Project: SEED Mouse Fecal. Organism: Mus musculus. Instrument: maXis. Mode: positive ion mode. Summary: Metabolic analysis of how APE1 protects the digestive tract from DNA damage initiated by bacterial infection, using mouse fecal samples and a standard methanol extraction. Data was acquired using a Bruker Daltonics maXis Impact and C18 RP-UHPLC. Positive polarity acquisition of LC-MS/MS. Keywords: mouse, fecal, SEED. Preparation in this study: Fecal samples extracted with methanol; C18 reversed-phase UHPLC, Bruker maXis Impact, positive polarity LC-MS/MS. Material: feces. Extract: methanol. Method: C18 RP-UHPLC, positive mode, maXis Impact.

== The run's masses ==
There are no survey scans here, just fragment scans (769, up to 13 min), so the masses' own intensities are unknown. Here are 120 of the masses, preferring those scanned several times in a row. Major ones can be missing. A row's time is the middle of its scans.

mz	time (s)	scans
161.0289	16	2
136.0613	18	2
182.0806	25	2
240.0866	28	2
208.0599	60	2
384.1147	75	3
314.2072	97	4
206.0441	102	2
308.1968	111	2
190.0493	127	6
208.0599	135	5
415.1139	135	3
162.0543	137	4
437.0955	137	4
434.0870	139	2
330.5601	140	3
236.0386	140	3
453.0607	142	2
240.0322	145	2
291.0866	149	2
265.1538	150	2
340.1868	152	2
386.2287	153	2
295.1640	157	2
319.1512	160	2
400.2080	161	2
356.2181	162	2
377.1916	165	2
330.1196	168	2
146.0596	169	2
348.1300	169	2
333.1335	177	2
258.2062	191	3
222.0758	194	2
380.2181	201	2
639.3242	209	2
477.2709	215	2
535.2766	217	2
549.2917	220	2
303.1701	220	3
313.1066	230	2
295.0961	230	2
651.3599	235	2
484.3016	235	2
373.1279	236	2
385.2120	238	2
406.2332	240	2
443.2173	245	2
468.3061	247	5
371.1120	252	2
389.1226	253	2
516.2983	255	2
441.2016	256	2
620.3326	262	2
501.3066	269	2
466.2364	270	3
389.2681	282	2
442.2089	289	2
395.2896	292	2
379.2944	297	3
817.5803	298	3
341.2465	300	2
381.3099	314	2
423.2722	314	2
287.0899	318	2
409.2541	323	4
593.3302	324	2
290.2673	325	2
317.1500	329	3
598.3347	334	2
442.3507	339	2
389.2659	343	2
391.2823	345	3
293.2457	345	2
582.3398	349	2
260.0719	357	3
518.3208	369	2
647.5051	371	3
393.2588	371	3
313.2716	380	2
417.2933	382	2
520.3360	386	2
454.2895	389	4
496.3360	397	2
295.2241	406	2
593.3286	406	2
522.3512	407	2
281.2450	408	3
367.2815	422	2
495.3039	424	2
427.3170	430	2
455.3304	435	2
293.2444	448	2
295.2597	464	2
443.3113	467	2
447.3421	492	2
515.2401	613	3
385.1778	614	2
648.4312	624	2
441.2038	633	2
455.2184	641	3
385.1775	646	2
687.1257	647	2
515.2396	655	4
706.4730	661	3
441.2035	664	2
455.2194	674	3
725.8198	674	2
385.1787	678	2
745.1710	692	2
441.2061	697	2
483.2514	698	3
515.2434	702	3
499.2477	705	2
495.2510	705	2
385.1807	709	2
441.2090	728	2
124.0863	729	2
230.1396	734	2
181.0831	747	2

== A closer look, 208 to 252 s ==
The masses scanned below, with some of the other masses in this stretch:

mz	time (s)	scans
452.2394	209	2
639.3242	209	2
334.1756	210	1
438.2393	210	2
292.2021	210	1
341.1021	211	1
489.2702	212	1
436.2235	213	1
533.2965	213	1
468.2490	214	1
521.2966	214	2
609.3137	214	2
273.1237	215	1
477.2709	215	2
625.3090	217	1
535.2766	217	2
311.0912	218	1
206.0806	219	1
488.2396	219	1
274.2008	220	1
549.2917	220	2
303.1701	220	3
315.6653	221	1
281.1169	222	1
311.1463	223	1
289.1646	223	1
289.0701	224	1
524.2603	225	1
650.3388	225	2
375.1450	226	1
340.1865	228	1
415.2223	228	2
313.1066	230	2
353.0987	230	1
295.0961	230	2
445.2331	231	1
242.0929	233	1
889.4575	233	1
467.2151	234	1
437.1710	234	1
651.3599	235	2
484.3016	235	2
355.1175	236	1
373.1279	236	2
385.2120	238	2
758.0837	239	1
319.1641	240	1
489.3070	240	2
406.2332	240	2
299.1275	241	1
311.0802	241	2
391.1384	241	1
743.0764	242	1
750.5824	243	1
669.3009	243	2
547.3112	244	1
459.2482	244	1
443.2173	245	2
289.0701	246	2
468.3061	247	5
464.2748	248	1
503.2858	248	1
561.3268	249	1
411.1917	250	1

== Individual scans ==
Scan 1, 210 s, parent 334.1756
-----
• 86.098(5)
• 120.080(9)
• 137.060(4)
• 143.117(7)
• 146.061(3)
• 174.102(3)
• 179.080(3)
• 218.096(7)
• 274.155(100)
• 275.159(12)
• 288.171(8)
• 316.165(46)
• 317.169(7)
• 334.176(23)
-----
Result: Ion C17H24N3O4+, likely [M+H]+ of C17H23N3O4; structure open.
Peak formulas, by exact mass: 120.080 = C8H10N+; 143.117 = C7H15N2O+; 218.096 = C16H12N+; 274.155 = C15H20N3O2+ (loss of C2H4O2); 288.171 = C16H22N3O2+ (loss of CH2O2); 316.165 = C17H22N3O3+ (loss of H2O); 334.176 = C17H24N3O4+ (precursor)

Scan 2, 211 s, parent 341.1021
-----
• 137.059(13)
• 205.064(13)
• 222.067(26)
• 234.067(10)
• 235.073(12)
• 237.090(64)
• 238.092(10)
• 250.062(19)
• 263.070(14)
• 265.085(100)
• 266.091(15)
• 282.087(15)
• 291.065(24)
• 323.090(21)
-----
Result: Ion C19H17O6+, likely [M+H]+ of C19H16O6; structure open.
Peak formulas, by exact mass: 137.059 = C8H9O2+; 205.064 = C15H9O+; 235.073 = C16H11O2+; 237.090 = C16H13O2+; 263.070 = C17H11O3+ (loss of C2H6O3); 265.085 = C17H13O3+ (loss of C2H4O3); 291.065 = C18H11O4+; 323.090 = C19H15O5+ (loss of H2O)

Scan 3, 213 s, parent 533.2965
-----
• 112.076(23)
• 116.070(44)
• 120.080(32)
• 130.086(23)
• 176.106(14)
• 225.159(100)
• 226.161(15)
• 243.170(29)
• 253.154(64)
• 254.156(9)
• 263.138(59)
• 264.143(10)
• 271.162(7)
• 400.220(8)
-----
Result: Ion C27H41N4O7+, likely [M+H]+ of C27H40N4O7; structure open.
Peak formulas, by exact mass: 112.076 = C6H10NO+; 116.070 = C5H10NO2+; 120.080 = C8H10N+; 130.086 = C6H12NO2+; 176.106 = C11H14NO+; 225.159 = C12H21N2O2+; 243.170 = C12H23N2O3+; 253.154 = C13H21N2O3+; 263.138 = C14H19N2O3+; 400.220 = C22H30N3O4+

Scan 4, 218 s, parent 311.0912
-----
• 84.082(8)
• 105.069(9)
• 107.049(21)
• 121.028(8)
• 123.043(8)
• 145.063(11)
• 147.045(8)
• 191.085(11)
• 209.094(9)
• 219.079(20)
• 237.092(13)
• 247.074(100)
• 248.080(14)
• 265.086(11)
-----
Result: Composition C18H15O5+; not identified further.
Peak formulas, by exact mass: 105.069 = C8H9+; 107.049 = C7H7O+; 121.028 = C7H5O2+; 123.043 = C7H7O2+; 145.063 = C10H9O+; 147.045 = C9H7O2+; 191.085 = C15H11+; 209.094 = C15H13O+; 219.079 = C16H11O+ (loss of C2H4O4); 247.074 = C17H11O2+ (loss of CH2O2 + H2O); 265.086 = C17H13O3+ (loss of CH2O2)

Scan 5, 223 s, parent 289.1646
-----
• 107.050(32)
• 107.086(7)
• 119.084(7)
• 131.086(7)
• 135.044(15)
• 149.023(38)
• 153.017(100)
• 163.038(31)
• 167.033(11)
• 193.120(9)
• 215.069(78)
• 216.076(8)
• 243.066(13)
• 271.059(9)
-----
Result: Small ions: 131.086 C10H11+, 107.086 C8H11+.

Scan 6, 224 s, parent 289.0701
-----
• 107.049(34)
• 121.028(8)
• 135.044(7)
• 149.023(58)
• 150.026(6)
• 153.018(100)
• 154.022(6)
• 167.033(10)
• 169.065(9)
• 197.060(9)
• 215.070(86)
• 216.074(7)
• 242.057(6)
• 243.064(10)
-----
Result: [M+H]+, C15H12O6, O=C1c2c(O)cc(O)cc2OC(c2ccc(O)cc2)C1O, Dihydrokaempferol [level 2]. Class: Phenylpropanoids and polyketides / Flavonoids.
Peak formulas, by exact mass: 107.049 = C7H7O+; 121.028 = C7H5O2+; 135.044 = C8H7O2+; 149.023 = C8H5O3+; 153.018 = C7H5O4+; 167.033 = C8H7O4+; 197.060 = C13H9O2+ (loss of C2H4O4); 215.070 = C13H11O3+ (loss of C2H2O3); 243.064 = C14H11O4+ (loss of CH2O2)

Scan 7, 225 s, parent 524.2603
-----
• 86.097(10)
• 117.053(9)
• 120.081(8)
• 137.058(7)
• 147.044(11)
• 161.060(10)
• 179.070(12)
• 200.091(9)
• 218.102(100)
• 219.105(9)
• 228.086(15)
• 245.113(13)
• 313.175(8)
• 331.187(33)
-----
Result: Small ions: 120.081 C8H10N+, 117.053 C5H9O3+, 86.097 C5H12N+.

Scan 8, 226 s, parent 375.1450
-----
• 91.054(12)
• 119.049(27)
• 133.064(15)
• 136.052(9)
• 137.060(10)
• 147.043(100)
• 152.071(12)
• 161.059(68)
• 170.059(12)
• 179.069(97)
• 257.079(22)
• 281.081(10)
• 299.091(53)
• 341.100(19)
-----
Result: Small ions: 91.054 C7H7+. Formula candidates: C21H19N4O3+, score 0.09.

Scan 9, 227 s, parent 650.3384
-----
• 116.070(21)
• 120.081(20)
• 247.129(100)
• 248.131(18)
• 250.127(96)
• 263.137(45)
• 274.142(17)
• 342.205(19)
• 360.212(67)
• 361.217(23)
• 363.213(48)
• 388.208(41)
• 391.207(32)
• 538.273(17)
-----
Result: Ion C31H48N5O10+, likely [M+H]+ of C31H47N5O10; structure open. Class: Carboxylic acids and derivatives.
Peak formulas, by exact mass: 116.070 = C5H10NO2+; 120.081 = C8H10N+; 247.129 = C10H19N2O5+; 263.137 = C14H19N2O3+; 274.142 = C16H20NO3+; 342.205 = C21H28NO3+; 538.273 = C26H40N3O9+

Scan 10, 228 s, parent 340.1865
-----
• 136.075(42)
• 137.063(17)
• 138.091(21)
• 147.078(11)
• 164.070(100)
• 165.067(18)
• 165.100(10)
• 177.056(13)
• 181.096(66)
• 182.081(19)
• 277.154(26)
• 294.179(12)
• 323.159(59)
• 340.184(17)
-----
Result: Tentative composition C16H26N3O5+. A better scan would help confirm this.
Peak formulas, by exact mass: 136.075 = C8H10NO+; 138.091 = C8H12NO+; 164.070 = C9H10NO2+; 165.100 = C9H13N2O+; 181.096 = C9H13N2O2+; 182.081 = C9H12NO3+; 277.154 = C15H21N2O3+ (loss of CH5NO2); 294.179 = C15H24N3O3+ (loss of CH2O2); 323.159 = C16H23N2O5+ (loss of NH3); 340.184 = C16H26N3O5+ (precursor)

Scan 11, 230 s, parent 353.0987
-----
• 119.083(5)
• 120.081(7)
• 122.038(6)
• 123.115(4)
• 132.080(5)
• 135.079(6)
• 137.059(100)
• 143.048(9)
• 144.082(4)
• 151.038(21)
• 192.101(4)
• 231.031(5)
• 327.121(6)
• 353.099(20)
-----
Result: Tentative composition C18H18NaO6+. This ion alone may not settle the call.
Peak formulas, by exact mass: 135.079 = C9H11O+; 137.059 = C8H9O2+; 143.048 = C10H7O+; 151.038 = C8H7O3+; 353.099 = C18H18NaO6+ (precursor)

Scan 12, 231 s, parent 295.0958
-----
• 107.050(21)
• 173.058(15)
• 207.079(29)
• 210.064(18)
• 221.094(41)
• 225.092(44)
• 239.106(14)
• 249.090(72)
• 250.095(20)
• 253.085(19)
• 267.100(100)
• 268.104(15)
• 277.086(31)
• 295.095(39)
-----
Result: Losses from the precursor: H2O to 277.086, CO to 267.100, CH2O2 to 249.090, C2H2O3 to 221.094.

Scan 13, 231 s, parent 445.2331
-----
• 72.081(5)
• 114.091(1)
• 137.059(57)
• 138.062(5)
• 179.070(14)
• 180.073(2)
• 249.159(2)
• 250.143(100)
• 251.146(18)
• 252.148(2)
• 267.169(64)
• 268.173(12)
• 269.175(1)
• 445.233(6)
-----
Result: Tentatively JBIR-94, COc1cc(CCC(=O)NCCCCNC(=O)CCc2ccc(O)c(OC)c2)ccc1O (C24H32N2O6, [M+H]+). Class: Phenols.
Peak formulas, by exact mass: 72.081 = C4H10N+; 137.059 = C8H9O2+; 179.070 = C10H11O3+; 250.143 = C14H20NO3+; 267.169 = C14H23N2O3+; 445.233 = C24H33N2O6+ (precursor)
Possible structures for C24H32N2O6 [M+H]+ (probability): JBIR-94, COc1cc(CCC(=O)NCCCCNC(=O)CCc2ccc(O)c(OC)c2)ccc1O 0.67; none of these 0.33

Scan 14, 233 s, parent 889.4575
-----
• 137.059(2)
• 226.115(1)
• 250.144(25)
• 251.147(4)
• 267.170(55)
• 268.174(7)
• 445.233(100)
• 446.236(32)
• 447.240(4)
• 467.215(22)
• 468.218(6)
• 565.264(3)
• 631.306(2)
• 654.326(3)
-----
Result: Appears at about the same time as scan 13, and together they fit one molecule, C24H32N2O6, as [M+H]+ there and [2M+H]+ here. That would make the ion C48H65N4O12+.
Peak formulas, by exact mass: 250.144 = C14H20NO3+; 267.170 = C14H23N2O3+

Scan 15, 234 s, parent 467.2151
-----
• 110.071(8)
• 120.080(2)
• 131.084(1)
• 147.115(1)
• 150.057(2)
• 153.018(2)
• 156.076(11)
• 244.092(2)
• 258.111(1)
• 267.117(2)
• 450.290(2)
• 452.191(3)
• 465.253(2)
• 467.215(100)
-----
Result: Appears at about the same time as scan 13, and together they fit one molecule, C24H32N2O6, as [M+H]+ there and [M+Na]+ here. The ion is then C24H32N2NaO6+.
Peak formulas, by exact mass: 120.080 = C8H10N+; 131.084 = C10H11+; 153.018 = C7H5O4+; 244.092 = C12H15NNaO3+; 258.111 = C15H16NO3+; 467.215 = C24H32N2NaO6+ (precursor)

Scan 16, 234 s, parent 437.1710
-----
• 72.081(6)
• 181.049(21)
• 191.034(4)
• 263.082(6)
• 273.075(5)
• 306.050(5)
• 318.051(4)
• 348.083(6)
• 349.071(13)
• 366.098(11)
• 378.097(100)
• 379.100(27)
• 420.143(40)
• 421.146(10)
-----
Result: Losses from the precursor: NH3 to 420.143, C3H9N to 378.097. Small ions: 72.081 C4H10N+. Formula candidates: C24H25N2O6+, score 0.46; C19H30N2NaO6S+, score 0.21.

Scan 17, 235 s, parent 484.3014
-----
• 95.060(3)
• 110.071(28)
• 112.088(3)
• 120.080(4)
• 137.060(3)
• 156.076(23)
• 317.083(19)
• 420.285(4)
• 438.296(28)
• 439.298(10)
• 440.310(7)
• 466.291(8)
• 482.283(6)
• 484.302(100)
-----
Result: Losses from the precursor: H2O to 466.291, CO2 to 440.310, CH2O2 to 438.296, CH2O2 + H2O to 420.285. Small ions: 95.060 C5H7N2+. Formula candidates: C24H42N3O7+, score 0.31. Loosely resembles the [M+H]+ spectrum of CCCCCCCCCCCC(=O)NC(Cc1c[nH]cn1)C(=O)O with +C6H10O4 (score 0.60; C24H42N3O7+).

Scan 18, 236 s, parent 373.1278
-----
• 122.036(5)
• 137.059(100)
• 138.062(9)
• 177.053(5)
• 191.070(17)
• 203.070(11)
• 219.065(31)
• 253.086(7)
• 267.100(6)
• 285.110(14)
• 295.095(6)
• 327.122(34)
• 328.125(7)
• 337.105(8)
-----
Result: Ion C20H21O7+, likely [M+H]+ of C20H20O7; structure open.
Peak formulas, by exact mass: 137.059 = C8H9O2+; 177.053 = C10H9O3+; 191.070 = C11H11O3+; 203.070 = C12H11O3+; 219.065 = C12H11O4+; 253.086 = C16H13O3+; 267.100 = C17H15O3+; 285.110 = C17H17O4+ (loss of C3H4O3); 295.095 = C18H15O4+ (loss of C2H6O3); 327.122 = C19H19O5+ (loss of CH2O2); 337.105 = C20H17O5+ (loss of 2 H2O)

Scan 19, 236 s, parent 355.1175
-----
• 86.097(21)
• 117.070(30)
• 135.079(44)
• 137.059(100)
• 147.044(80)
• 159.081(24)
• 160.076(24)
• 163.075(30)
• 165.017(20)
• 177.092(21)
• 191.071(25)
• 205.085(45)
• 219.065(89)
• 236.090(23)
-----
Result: Small ions: 117.070 C9H9+, 86.097 C5H12N+. Commonly read as 86.097 (leucine or isoleucine immonium), though other structures fit.

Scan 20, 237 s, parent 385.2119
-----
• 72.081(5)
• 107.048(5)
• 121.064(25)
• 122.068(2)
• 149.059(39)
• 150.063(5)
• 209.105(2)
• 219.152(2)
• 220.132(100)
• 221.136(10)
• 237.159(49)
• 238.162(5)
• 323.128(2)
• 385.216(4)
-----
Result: Composition C22H29N2O4+; not identified further. A better scan would help confirm this.
Peak formulas, by exact mass: 72.081 = C4H10N+; 107.048 = C7H7O+; 121.064 = C8H9O+; 149.059 = C9H9O2+; 220.132 = C13H18NO2+; 237.159 = C13H21N2O2+

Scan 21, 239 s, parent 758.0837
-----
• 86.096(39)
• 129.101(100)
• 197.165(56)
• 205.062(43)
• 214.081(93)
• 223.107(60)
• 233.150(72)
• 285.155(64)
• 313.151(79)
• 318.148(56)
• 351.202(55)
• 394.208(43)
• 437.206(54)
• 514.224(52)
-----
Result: Small ions: 86.096 C5H12N+. Commonly read as 86.096 (leucine or isoleucine immonium), though other structures fit.

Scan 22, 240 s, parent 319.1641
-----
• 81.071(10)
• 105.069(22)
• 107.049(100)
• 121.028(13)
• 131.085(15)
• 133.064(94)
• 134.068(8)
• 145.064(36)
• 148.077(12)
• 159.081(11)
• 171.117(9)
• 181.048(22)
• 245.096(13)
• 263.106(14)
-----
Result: Ion C17H23N2O4+, likely [M+H]+ of C17H22N2O4; structure open. A better scan would help confirm this.
Peak formulas, by exact mass: 81.071 = C6H9+; 105.069 = C8H9+; 107.049 = C7H7O+; 121.028 = C7H5O2+; 131.085 = C10H11+; 133.064 = C9H9O+; 145.064 = C10H9O+; 171.117 = C13H15+; 181.048 = C9H9O4+

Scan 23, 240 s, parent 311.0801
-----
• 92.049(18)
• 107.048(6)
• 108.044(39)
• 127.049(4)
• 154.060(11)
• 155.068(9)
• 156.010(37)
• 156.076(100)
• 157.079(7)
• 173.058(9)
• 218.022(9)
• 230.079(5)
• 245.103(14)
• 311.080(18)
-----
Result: Likely Sulfadimethoxine, COc1cc(NS(=O)(=O)c2ccc(N)cc2)nc(OC)n1 (C12H14N4O4S, [M+H]+). Class: Benzene and substituted derivatives.
Peak formulas, by exact mass: 92.049 = C6H6N+; 107.048 = C7H7O+; 108.044 = C6H6NO+; 127.049 = C5H7N2O2+; 154.060 = C6H8N3O2+; 156.010 = C6H6NO2S+; 156.076 = C6H10N3O2+; 218.022 = C6H8N3O4S+ (loss of C6H7N); 245.103 = C12H13N4O2+ (loss of H2O2S); 311.080 = C12H15N4O4S+ (precursor)
Possible structures for C12H14N4O4S [M+H]+ (probability): Sulfadimethoxine, COc1cc(NS(=O)(=O)c2ccc(N)cc2)nc(OC)n1 0.79; sulphamoprine, COc1cc(OC)nc(NS(=O)(=O)c2ccc(N)cc2)n1 0.09; Sulfadoxine, COc1ncnc(NS(=O)(=O)c2ccc(N)cc2)c1OC 0.05; none of these 0.07

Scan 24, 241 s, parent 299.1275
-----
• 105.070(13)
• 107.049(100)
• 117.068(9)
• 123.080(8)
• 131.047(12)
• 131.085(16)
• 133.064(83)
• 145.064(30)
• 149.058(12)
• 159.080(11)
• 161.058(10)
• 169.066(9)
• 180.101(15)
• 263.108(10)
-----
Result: Likely Enterolactone, O=C1OCC(Cc2cccc(O)c2)C1Cc1cccc(O)c1 (C18H18O4, [M+H]+).
Peak formulas, by exact mass: 105.070 = C8H9+; 107.049 = C7H7O+; 117.068 = C9H9+; 123.080 = C8H11O+; 131.085 = C10H11+; 133.064 = C9H9O+; 145.064 = C10H9O+; 149.058 = C9H9O2+; 159.080 = C11H11O+; 161.058 = C10H9O2+
Possible structures for C18H18O4 [M+H]+ (probability): Enterolactone, O=C1OCC(Cc2cccc(O)c2)C1Cc1cccc(O)c1 0.82; 4,5-bis[(3-hydroxyphenyl)methyl]oxolan-3-one, O=C1COC(Cc2cccc(O)c2)C1Cc1cccc(O)c1 0.04; none of these 0.14

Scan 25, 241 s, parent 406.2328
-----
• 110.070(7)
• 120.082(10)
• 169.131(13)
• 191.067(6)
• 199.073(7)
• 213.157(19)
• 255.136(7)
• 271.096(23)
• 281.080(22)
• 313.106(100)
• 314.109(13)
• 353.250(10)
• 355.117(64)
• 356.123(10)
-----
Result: Composition C21H32N3O5+; not identified further. A better scan would help confirm this. Much of the strong signal is not assigned to this ion.

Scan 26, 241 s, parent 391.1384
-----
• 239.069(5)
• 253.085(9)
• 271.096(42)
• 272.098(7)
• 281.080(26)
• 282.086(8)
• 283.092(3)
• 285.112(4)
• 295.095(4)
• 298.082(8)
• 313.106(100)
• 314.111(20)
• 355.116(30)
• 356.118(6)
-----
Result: Ion C20H23O8+, likely [M+H]+ of C20H22O8; structure open.
Peak formulas, by exact mass: 239.069 = C15H11O3+; 253.085 = C16H13O3+; 271.096 = C16H15O4+; 281.080 = C17H13O4+; 285.112 = C17H17O4+; 295.095 = C18H15O4+; 313.106 = C18H17O5+ (loss of C2H6O3); 355.116 = C20H19O6+ (loss of 2 H2O)
Possible structures for C20H22O8 [M+H]+ (probability): COc1cc(CCC(=O)O)cc(-c2cc(CCC(=O)O)cc(OC)c2O)c1O 0.30; COc1ccc(-c2c(CCC(=O)O)cc(OC)c(OC)c2OC)c(C(=O)O)c1 0.04; none of these 0.66

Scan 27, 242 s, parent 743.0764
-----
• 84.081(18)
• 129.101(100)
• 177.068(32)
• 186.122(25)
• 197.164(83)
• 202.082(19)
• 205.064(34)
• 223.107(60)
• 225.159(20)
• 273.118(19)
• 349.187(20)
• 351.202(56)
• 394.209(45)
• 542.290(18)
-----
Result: Small ions: 84.081 C5H10N+. Commonly read as 84.081 (lysine or pipecolate immonium), though other structures fit.

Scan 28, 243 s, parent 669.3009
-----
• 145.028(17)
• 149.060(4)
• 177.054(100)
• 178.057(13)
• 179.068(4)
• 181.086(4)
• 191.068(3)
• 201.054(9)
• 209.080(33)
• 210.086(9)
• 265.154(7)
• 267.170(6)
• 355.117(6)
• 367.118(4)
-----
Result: Tentative composition C35H45N2O11+.
Peak formulas, by exact mass: 145.028 = C9H5O2+; 149.060 = C9H9O2+; 177.054 = C10H9O3+; 181.086 = C10H13O3+; 201.054 = C12H9O3+; 209.080 = C11H13O4+; 265.154 = C14H21N2O3+; 267.170 = C14H23N2O3+; 355.117 = C20H19O6+

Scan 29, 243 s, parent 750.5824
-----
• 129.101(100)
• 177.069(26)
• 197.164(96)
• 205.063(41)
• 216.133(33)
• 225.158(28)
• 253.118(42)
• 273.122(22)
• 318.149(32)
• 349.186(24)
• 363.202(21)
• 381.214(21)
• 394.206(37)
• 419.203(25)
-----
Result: Unknown.

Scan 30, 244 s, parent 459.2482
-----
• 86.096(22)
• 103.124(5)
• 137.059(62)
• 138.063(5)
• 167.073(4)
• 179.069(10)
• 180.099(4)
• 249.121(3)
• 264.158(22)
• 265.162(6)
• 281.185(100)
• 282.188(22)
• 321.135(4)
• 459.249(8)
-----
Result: Ion C25H35N2O6+, likely [M+H]+ of C25H34N2O6; structure open. Class: Phenols.
Peak formulas, by exact mass: 86.096 = C5H12N+; 103.124 = C5H15N2+; 137.059 = C8H9O2+; 179.069 = C10H11O3+; 264.158 = C15H22NO3+; 281.185 = C15H25N2O3+; 459.249 = C25H35N2O6+ (precursor)
Possible structures for C25H34N2O6 [M+H]+ (probability): COc1cc(CCC(=O)NCCCCCNC(=O)CCc2ccc(O)c(OC)c2)ccc1O (in silico) 0.18; COc1ccc(CCC(=O)NCCCCCNC(=O)CCc2ccc(OC)c(O)c2)cc1O (in silico) 0.03; none of these 0.79

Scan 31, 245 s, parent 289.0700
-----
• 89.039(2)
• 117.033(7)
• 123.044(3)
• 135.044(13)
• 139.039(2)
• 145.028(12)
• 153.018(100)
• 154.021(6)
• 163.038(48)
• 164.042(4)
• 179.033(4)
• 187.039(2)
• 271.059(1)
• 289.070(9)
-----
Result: C15H12O6, seen as [M+H]+. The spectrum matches Eriodictyol, O=C1CC(c2ccc(O)c(O)c2)Oc2cc(O)cc(O)c21 (MSI level 2). Could also be O=C1c2cc(O)cc(O)c2OCC1c1ccc(O)c(O)c1. Class: Flavonoids.
Peak formulas, by exact mass: 89.039 = C7H5+; 117.033 = C8H5O+; 123.044 = C7H7O2+; 135.044 = C8H7O2+; 139.039 = C7H7O3+; 145.028 = C9H5O2+; 153.018 = C7H5O4+; 163.038 = C9H7O3+; 179.033 = C9H7O4+; 187.039 = C11H7O3+; 271.059 = C15H11O5+ (loss of H2O); 289.070 = C15H13O6+ (precursor)

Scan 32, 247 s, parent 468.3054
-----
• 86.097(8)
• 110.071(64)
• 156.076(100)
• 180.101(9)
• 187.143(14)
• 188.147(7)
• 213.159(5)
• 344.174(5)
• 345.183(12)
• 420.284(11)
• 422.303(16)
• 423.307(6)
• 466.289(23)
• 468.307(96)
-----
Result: Tentative composition C24H42N3O6+.
Peak formulas, by exact mass: 86.097 = C5H12N+; 110.071 = C5H8N3+; 156.076 = C6H10N3O2+; 180.101 = C10H14NO2+; 187.143 = C9H19N2O2+; 213.159 = C11H21N2O2+; 420.284 = C23H38N3O4+ (loss of CH4O2); 422.303 = C23H40N3O4+ (loss of CH2O2); 468.307 = C24H42N3O6+ (precursor)

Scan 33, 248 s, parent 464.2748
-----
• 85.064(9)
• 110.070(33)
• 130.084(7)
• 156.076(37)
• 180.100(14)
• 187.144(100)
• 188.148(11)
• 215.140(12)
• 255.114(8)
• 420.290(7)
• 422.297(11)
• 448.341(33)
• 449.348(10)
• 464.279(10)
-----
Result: No annotation.

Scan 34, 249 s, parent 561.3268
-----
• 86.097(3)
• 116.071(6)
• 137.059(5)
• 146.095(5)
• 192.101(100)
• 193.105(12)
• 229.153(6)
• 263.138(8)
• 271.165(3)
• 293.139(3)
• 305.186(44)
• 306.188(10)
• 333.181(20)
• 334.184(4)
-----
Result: Tentative composition C29H45N4O7+.
Peak formulas, by exact mass: 116.071 = C5H10NO2+; 137.059 = C8H9O2+; 146.095 = C10H12N+; 192.101 = C11H14NO2+; 229.153 = C11H21N2O3+; 263.138 = C14H19N2O3+; 333.181 = C18H25N2O4+

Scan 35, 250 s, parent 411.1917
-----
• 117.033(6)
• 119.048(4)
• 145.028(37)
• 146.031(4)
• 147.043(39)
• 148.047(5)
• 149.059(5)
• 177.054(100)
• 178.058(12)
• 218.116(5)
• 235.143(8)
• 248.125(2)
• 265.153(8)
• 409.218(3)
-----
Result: Likely COc1cc(C=CC(=O)NCCCCNC(=O)C=Cc2ccc(O)cc2)ccc1O (C23H26N2O5, [M+H]+). Class: Cinnamic acids and derivatives.
Peak formulas, by exact mass: 117.033 = C8H5O+; 145.028 = C9H5O2+; 147.043 = C9H7O2+ coumaroyl acylium; 149.059 = C9H9O2+; 177.054 = C10H9O3+ feruloyl acylium; 218.116 = C13H16NO2+; 235.143 = C13H19N2O2+; 265.153 = C14H21N2O3+
Possible structures for C23H26N2O5 [M+H]+ (probability): COc1cc(C=CC(=O)NCCCCNC(=O)C=Cc2ccc(O)cc2)ccc1O 0.72; Coumaroyl feruloylputrescine, COc1cc(C=CC(=O)N(CCCCN)C(=O)C=Cc2ccc(O)cc2)ccc1O 0.04; none of these 0.24

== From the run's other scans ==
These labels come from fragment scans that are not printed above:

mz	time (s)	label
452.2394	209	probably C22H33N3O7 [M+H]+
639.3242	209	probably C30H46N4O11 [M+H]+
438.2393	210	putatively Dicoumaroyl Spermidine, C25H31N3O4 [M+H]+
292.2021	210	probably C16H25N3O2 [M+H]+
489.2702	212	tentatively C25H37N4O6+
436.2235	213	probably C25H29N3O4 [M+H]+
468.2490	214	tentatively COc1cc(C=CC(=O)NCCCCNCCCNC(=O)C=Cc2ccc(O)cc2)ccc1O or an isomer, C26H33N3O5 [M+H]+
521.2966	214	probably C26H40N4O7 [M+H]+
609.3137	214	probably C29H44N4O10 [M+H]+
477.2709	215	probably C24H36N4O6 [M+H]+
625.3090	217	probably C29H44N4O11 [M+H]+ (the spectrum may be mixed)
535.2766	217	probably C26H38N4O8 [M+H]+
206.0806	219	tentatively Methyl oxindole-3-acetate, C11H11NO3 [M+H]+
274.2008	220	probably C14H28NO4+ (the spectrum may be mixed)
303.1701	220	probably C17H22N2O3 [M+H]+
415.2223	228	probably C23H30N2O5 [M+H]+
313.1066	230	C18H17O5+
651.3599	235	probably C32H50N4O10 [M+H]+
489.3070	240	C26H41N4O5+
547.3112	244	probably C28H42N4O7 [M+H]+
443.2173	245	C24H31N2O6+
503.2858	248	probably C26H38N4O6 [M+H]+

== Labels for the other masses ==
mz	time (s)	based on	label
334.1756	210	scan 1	probably C17H23N3O4 [M+H]+
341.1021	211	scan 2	probably C19H16O6 [M+H]+
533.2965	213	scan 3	probably C27H40N4O7 [M+H]+
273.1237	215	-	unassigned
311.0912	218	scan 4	C18H15O5+
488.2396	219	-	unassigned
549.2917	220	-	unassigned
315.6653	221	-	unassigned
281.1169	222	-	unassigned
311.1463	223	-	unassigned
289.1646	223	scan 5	unassigned
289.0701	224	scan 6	putatively Dihydrokaempferol, C15H12O6 [M+H]+
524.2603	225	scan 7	unassigned
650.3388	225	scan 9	probably C31H47N5O10 [M+H]+
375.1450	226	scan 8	unassigned
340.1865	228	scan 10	tentatively C16H26N3O5+
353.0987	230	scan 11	tentatively C18H18NaO6+
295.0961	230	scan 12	unassigned
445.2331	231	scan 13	tentatively JBIR-94, C24H32N2O6 [M+H]+
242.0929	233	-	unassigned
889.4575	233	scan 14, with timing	probably [2M+H]+ of the molecule that gives 445.2331 (tentatively JBIR-94)
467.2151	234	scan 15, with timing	probably [M+Na]+ of the molecule that gives 445.2331 (tentatively JBIR-94)
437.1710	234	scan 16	unassigned
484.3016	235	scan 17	unassigned
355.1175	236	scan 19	unassigned
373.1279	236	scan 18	probably C20H20O7 [M+H]+
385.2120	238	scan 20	probably C22H29N2O4+
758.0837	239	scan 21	unassigned
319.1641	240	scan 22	probably C17H22N2O4 [M+H]+
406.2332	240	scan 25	probably C21H32N3O5+ (the spectrum may be mixed)
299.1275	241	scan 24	likely Enterolactone, C18H18O4 [M+H]+
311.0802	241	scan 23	likely Sulfadimethoxine, C12H14N4O4S [M+H]+, often an added standard
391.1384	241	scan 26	probably C20H22O8 [M+H]+
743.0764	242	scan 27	unassigned
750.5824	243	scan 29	unassigned
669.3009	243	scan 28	tentatively C35H45N2O11+
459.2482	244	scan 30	probably C25H34N2O6 [M+H]+
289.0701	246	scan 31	putatively Eriodictyol or an isomer, C15H12O6 [M+H]+
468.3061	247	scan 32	tentatively C24H42N3O6+
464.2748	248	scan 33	unassigned
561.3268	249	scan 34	tentatively C29H45N4O7+
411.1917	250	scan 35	likely COc1cc(C=CC(=O)NCCCCNC(=O)C=Cc2ccc(O)cc2)ccc1O, C23H26N2O5 [M+H]+

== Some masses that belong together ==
- At 231 s, 3 masses probably come from one molecule, tentatively JBIR-94 (C24H32N2O6): 445.2331 [M+H]+, 467.2151 [M+Na]+ and 889.4575 [2M+H]+.